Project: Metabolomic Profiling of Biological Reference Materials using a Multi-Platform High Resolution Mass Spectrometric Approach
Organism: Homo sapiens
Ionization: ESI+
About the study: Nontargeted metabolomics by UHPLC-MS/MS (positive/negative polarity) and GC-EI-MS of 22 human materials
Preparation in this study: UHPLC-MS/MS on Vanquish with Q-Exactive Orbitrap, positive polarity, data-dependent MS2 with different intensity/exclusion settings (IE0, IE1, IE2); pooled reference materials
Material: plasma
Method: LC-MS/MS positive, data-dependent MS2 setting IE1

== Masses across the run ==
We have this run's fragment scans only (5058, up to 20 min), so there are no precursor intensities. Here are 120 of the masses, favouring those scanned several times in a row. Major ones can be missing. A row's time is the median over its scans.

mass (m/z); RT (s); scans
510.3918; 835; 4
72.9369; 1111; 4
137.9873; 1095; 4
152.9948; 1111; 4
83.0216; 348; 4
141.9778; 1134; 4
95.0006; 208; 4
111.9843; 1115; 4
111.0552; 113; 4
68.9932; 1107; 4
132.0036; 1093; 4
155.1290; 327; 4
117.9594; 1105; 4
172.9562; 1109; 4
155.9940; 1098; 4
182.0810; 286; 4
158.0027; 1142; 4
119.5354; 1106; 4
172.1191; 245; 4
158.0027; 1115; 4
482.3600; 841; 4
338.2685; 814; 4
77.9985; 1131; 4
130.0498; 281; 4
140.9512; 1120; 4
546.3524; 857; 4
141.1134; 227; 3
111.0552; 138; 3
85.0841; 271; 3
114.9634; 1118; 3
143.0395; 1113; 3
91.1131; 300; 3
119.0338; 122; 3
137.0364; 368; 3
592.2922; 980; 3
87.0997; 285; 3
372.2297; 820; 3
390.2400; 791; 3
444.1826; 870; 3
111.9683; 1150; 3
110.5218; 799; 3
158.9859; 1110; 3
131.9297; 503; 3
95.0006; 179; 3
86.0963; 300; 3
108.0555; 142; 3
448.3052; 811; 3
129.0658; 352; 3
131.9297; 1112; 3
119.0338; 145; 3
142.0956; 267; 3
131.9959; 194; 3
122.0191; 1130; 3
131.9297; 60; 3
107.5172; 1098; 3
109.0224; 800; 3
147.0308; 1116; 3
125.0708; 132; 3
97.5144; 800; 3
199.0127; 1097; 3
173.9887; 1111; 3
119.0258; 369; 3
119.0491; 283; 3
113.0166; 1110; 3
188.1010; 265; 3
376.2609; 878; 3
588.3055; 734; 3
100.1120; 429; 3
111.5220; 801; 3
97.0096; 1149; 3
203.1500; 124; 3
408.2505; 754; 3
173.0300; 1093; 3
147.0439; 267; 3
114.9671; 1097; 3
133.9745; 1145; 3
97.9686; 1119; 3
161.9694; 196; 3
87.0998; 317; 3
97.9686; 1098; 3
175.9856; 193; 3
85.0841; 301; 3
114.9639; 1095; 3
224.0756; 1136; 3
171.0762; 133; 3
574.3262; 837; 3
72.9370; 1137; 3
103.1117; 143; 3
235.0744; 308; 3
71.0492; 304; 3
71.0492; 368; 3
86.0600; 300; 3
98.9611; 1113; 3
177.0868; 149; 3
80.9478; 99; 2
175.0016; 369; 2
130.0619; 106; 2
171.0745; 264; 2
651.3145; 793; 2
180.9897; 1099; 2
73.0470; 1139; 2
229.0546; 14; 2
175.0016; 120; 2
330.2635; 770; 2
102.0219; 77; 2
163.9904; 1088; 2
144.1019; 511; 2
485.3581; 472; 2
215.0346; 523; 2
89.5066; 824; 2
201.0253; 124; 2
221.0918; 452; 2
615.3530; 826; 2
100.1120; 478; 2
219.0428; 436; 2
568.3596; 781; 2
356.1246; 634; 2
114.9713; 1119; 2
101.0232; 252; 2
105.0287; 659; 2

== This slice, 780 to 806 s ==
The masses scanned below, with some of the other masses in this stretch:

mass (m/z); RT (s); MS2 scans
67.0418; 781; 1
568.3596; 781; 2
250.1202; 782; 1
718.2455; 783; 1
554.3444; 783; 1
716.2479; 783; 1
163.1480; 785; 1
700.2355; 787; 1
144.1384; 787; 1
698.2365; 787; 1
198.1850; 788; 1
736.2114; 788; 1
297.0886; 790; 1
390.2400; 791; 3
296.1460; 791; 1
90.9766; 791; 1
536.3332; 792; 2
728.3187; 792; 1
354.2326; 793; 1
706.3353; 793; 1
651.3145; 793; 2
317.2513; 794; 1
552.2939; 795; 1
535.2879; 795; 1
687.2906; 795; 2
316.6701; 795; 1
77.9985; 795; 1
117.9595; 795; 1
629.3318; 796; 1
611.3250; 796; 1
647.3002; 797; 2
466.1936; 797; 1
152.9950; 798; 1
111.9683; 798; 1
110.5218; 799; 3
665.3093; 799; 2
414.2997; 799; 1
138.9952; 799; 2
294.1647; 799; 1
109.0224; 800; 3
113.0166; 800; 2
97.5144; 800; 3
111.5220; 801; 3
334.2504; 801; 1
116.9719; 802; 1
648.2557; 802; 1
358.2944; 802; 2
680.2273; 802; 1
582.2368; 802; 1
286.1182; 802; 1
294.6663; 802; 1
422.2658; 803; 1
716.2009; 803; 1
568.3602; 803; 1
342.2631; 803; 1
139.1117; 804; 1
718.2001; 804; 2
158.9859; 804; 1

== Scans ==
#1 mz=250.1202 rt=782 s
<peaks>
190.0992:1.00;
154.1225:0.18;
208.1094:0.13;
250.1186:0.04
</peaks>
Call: Ion formula probably C11H21ClNO3+.
Annotated peaks: 250.1186 precursor; 208.1094 C9H19ClNO2+ loss of C2H2O; 190.0992 C9H17ClNO+ loss of C2H4O2; 154.1225 C9H16NO+ loss of C2H5ClO2

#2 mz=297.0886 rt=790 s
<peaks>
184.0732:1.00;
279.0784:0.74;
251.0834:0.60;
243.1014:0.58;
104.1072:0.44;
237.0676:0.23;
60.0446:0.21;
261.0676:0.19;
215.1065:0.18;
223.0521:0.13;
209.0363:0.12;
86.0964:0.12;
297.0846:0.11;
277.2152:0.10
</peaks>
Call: Losses from the precursor: H2O to 279.0784, 2 H2O to 261.0676, CH2O2 to 251.0834, C2H4O2 to 237.0676. Fragments with one fitting formula: 86.0964 C5H12N+, 60.0446 C2H6NO+.

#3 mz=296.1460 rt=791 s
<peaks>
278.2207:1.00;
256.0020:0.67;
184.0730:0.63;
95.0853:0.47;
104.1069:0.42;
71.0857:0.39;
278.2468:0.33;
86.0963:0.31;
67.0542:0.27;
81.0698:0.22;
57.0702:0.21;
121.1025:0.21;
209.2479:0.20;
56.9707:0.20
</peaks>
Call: Fragments with one fitting formula: 104.1069 C5H14NO+, 95.0853 C7H11+, 86.0963 C5H12N+, 81.0698 C6H9+, 71.0857 C5H11+, 67.0542 C5H7+, 57.0702 C4H9+. Commonly read as 104.1069 (choline), though other structures fit.

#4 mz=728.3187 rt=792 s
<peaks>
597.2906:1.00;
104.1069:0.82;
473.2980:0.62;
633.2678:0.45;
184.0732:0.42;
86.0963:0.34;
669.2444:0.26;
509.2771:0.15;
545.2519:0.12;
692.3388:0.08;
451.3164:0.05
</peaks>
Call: Losses from the precursor: C3H9N to 669.2444. Fragments with one fitting formula: 104.1069 C5H14NO+, 86.0963 C5H12N+. Commonly read as 104.1069 (choline), though other structures fit.

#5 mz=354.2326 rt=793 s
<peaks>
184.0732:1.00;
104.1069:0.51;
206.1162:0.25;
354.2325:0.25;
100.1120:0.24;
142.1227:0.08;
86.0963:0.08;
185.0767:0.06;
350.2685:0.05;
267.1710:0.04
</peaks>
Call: Fragments with one fitting formula: 142.1227 C8H16NO+, 104.1069 C5H14NO+, 100.1120 C6H14N+, 86.0963 C5H12N+. Commonly read as 104.1069 (choline), though other structures fit.

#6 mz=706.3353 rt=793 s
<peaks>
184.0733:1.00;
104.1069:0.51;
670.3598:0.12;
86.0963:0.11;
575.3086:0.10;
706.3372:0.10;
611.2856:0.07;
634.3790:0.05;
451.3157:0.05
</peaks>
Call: Losses from the precursor: HCl to 670.3598. Fragments with one fitting formula: 104.1069 C5H14NO+, 86.0963 C5H12N+. Commonly read as 104.1069 (choline), though other structures fit.

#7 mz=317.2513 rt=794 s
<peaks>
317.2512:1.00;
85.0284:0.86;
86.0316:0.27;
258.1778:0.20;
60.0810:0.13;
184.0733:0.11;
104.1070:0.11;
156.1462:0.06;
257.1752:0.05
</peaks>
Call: Composition C17H34NO4+; not identified further. The selected precursor is its M+1 isotope peak.

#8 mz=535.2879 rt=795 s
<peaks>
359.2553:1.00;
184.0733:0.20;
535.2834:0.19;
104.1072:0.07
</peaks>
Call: C27H44NaO9+; most likely C27H44O9 as [M+Na]+. No structure assigned.
Annotated peaks: 535.2834 precursor; 359.2553 C21H36NaO3+

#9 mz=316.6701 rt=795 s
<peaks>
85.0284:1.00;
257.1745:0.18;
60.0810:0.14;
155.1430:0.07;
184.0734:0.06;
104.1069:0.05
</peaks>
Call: Fragments with one fitting formula: 104.1069 C5H14NO+, 85.0284 C4H5O2+, 60.0810 C3H10N+. Commonly read as 85.0284 (the acylcarnitine marker), though other structures fit.

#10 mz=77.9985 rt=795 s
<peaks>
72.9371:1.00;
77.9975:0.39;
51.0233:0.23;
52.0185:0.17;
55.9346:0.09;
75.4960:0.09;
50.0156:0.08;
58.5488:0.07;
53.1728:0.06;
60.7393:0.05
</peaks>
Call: Likely inorganic or metal-containing ion.

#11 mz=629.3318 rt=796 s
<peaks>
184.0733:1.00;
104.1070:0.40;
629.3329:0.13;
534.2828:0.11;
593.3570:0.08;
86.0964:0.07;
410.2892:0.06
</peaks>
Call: Fragments with one fitting formula: 104.1070 C5H14NO+, 86.0964 C5H12N+. Commonly read as 104.1070 (choline), though other structures fit.

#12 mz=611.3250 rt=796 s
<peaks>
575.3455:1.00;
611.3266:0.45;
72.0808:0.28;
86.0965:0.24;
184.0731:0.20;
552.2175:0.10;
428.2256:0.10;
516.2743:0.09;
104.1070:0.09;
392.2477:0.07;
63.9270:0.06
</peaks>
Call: Fragments with one fitting formula: 104.1070 C5H14NO+, 86.0965 C5H12N+, 72.0808 C4H10N+.

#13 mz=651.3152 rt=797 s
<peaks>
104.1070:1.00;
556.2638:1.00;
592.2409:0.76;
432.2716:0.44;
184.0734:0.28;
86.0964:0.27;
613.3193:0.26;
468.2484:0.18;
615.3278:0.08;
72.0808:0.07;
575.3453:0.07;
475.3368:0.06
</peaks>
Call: Losses from the precursor: C3H9N to 592.2409. Fragments with one fitting formula: 104.1070 C5H14NO+, 86.0964 C5H12N+, 72.0808 C4H10N+. Commonly read as 104.1070 (choline), though other structures fit.

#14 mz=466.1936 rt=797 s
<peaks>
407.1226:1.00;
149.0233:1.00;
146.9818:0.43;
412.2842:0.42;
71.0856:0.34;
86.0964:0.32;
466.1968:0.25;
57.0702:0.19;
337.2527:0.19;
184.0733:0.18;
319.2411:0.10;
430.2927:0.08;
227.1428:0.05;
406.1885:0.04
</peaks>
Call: Fragments with one fitting formula: 86.0964 C5H12N+, 71.0856 C5H11+, 57.0702 C4H9+.

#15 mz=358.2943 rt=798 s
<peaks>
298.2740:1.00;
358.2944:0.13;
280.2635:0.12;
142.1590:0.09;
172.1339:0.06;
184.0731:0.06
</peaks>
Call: Composition C20H40NO4+; not identified further.
Annotated peaks: 358.2944 precursor; 298.2740 C18H36NO2+ loss of C2H4O2; 280.2635 C18H34NO+ loss of C2H6O3; 172.1339 C9H18NO2+; 142.1590 C9H20N+

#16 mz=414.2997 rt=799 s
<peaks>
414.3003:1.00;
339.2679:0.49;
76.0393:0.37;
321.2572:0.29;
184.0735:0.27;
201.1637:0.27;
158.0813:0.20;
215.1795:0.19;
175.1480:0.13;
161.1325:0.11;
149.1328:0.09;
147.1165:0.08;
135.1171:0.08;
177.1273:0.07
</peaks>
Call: Neutral formula C26H43NO5 ([M+H-2H2O]+); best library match Glycoursodeoxycholic acid, SMILES CC(CCC(=O)NCC(=O)O)C1CCC2C3C(O)CC4CC(O)CCC4(C)C3CCC12C.
Annotated peaks: 414.3003 precursor; 339.2679 C24H35O+ loss of C2H5NO2; 321.2572 C24H33+ loss of C2H7NO3; 215.1795 C16H23+; 201.1637 C15H21+; 177.1273 C12H17O+; 175.1480 C13H19+; 161.1325 C12H17+; 158.0813 C7H12NO3+ from *C(C)CCC(=O)NCC(=O)O; 149.1328 C11H17+; 147.1165 C11H15+; 135.1171 C10H15+; 76.0393 C2H6NO2+

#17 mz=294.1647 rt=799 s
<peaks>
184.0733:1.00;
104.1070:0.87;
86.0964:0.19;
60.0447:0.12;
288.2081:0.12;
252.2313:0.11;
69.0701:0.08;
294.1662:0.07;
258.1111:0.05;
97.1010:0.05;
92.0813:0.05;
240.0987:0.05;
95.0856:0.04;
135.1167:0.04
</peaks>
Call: Fragments with one fitting formula: 104.1070 C5H14NO+, 97.1010 C7H13+, 86.0964 C5H12N+, 69.0701 C5H9+, 60.0447 C2H6NO+. Commonly read as 104.1070 (choline), though other structures fit.

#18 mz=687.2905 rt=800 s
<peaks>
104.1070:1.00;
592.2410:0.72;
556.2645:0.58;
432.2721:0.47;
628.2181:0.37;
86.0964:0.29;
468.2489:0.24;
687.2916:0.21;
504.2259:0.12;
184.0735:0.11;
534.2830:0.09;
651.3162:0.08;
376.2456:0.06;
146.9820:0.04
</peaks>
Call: Losses from the precursor: C3H9N to 628.2181. Fragments with one fitting formula: 104.1070 C5H14NO+, 86.0964 C5H12N+. Commonly read as 104.1070 (choline), though other structures fit.

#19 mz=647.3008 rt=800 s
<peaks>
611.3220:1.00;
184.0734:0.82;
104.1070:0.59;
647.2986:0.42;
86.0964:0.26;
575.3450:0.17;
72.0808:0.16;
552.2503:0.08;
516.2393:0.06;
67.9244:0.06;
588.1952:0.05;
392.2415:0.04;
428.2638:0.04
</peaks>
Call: Fragments with one fitting formula: 104.1070 C5H14NO+, 86.0964 C5H12N+, 72.0808 C4H10N+. Commonly read as 104.1070 (choline), though other structures fit.

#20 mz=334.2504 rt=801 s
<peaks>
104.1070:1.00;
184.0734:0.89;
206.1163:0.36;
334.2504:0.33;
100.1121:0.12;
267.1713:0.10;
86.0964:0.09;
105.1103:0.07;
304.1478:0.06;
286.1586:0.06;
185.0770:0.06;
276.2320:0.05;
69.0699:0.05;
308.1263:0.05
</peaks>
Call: Fragments with one fitting formula: 104.1070 C5H14NO+, 100.1121 C6H14N+, 86.0964 C5H12N+, 69.0699 C5H9+. Commonly read as 104.1070 (choline), though other structures fit.

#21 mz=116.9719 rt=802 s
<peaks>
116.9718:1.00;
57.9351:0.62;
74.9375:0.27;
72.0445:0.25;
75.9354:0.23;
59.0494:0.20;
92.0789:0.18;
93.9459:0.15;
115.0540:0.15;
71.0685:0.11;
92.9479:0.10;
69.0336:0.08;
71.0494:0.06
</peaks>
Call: Unknown.

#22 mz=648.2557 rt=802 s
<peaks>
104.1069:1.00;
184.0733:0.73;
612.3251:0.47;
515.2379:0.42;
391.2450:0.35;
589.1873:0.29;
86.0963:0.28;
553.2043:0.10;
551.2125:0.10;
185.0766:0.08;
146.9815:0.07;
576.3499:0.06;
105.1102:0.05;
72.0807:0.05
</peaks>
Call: Fragments with one fitting formula: 104.1069 C5H14NO+, 86.0963 C5H12N+, 72.0807 C4H10N+. Commonly read as 104.1069 (choline), though other structures fit.

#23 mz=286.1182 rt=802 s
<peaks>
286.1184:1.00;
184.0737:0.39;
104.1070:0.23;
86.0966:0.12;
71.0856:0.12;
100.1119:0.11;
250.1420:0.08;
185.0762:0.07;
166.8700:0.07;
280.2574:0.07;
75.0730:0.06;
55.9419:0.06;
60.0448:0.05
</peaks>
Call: Losses from the precursor: HCl to 250.1420. Fragments with one fitting formula: 104.1070 C5H14NO+, 100.1119 C6H14N+, 86.0966 C5H12N+, 71.0856 C5H11+, 60.0448 C2H6NO+. Commonly read as 104.1070 (choline), though other structures fit.

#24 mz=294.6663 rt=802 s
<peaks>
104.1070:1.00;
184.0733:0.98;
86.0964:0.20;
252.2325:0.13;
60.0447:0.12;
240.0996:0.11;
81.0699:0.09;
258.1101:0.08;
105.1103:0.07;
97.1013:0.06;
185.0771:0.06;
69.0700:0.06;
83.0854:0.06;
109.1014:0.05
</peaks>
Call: Fragments with one fitting formula: 86.0964 C5H12N+, 83.0854 C6H11+, 81.0699 C6H9+, 69.0700 C5H9+, 60.0447 C2H6NO+.

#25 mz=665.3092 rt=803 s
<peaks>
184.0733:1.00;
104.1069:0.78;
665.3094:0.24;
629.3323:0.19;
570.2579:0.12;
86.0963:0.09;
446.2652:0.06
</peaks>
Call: Losses from the precursor: HCl to 629.3323. Fragments with one fitting formula: 104.1069 C5H14NO+, 86.0963 C5H12N+. Commonly read as 104.1069 (choline), though other structures fit.

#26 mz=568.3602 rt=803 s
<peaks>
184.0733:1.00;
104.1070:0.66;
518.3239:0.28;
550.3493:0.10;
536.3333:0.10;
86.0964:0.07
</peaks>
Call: C27H55NO9P+; most likely C27H54NO9P as [M+H]+. No structure assigned.
Annotated peaks: 550.3493 C27H53NO8P+ loss of H2O; 536.3333 C26H51NO8P+ loss of CH4O; 518.3239 C26H49NO7P+; 184.0733 C5H15NO4P+; 104.1070 C5H14NO+; 86.0964 C5H12N+
Structure candidates for C27H54NO9P [M+H]+, most likely first: 0.14 COC(=O)CCCCCCCCCCCCCCCCC(=O)OCC(O)COP(=O)([O-])OCC[N+](C)(C)C (in silico); 0.86 something else

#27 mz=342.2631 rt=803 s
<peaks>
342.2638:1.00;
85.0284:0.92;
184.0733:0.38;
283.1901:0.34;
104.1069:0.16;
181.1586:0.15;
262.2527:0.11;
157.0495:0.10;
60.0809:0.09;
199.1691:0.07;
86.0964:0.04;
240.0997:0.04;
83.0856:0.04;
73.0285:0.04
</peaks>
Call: CAR 12:1, C19H35NO4, [M+H]+; acylcarnitine by its class-specific fragments.
Annotated peaks: 342.2638 precursor; 283.1901 C16H27O4+ loss of C3H9N; 262.2527 C18H32N+ loss of CH4O4; 199.1691 C12H23O2+; 181.1586 C12H21O+; 157.0495 C7H9O4+; 104.1069 C5H14NO+; 86.0964 C5H12N+; 85.0284 C4H5O2+; 83.0856 C6H11+; 73.0285 C3H5O2+; 60.0809 C3H10N+

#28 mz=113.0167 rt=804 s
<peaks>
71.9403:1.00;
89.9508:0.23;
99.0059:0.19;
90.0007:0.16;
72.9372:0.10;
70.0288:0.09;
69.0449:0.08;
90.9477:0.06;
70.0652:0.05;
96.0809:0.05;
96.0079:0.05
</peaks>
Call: Unknown.

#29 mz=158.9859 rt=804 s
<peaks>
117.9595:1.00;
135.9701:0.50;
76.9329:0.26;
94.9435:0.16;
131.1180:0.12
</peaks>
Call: Likely inorganic or metal-containing ion.

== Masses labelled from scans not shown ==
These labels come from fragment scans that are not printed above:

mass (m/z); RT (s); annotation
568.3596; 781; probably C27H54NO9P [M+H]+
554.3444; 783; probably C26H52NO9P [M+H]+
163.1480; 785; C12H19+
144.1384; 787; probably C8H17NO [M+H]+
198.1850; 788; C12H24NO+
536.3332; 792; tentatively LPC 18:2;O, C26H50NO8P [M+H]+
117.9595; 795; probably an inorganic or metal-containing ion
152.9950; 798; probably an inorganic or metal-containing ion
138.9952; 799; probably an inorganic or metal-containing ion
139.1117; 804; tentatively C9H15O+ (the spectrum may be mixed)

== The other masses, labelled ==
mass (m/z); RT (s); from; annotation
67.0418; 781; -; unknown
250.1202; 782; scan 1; tentatively C11H21ClNO3+
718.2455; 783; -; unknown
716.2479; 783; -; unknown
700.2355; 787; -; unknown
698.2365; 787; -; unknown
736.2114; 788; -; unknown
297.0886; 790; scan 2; unknown
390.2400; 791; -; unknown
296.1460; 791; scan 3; unknown
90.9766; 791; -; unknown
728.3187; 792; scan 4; unknown
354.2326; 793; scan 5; unknown
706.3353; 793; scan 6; unknown
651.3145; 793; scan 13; unknown
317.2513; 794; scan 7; perhaps an isotope peak of C17H34NO4+
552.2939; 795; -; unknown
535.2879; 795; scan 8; probably C27H44O9 [M+Na]+
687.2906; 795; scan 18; unknown
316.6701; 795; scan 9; unknown
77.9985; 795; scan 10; probably an inorganic or metal-containing ion
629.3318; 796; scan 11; unknown
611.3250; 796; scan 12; unknown
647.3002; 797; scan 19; unknown
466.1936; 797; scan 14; unknown
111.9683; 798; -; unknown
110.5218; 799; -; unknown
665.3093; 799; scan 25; unknown
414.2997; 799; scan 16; putatively Glycoursodeoxycholic acid, C26H43NO5 [M+H-2H2O]+
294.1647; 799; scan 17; unknown
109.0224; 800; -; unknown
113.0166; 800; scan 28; unknown
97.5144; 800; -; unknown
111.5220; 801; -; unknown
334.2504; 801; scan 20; unknown
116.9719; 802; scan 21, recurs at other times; unknown (perhaps background, or a peak's tail)
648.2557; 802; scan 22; unknown
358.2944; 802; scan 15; C20H40NO4+
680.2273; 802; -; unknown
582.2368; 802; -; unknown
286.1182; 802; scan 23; unknown
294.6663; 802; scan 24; unknown
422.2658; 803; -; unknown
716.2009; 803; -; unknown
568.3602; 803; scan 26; probably C27H54NO9P [M+H]+
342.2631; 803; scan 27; CAR 12:1, C19H35NO4 [M+H]+
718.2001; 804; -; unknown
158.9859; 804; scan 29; probably an inorganic or metal-containing ion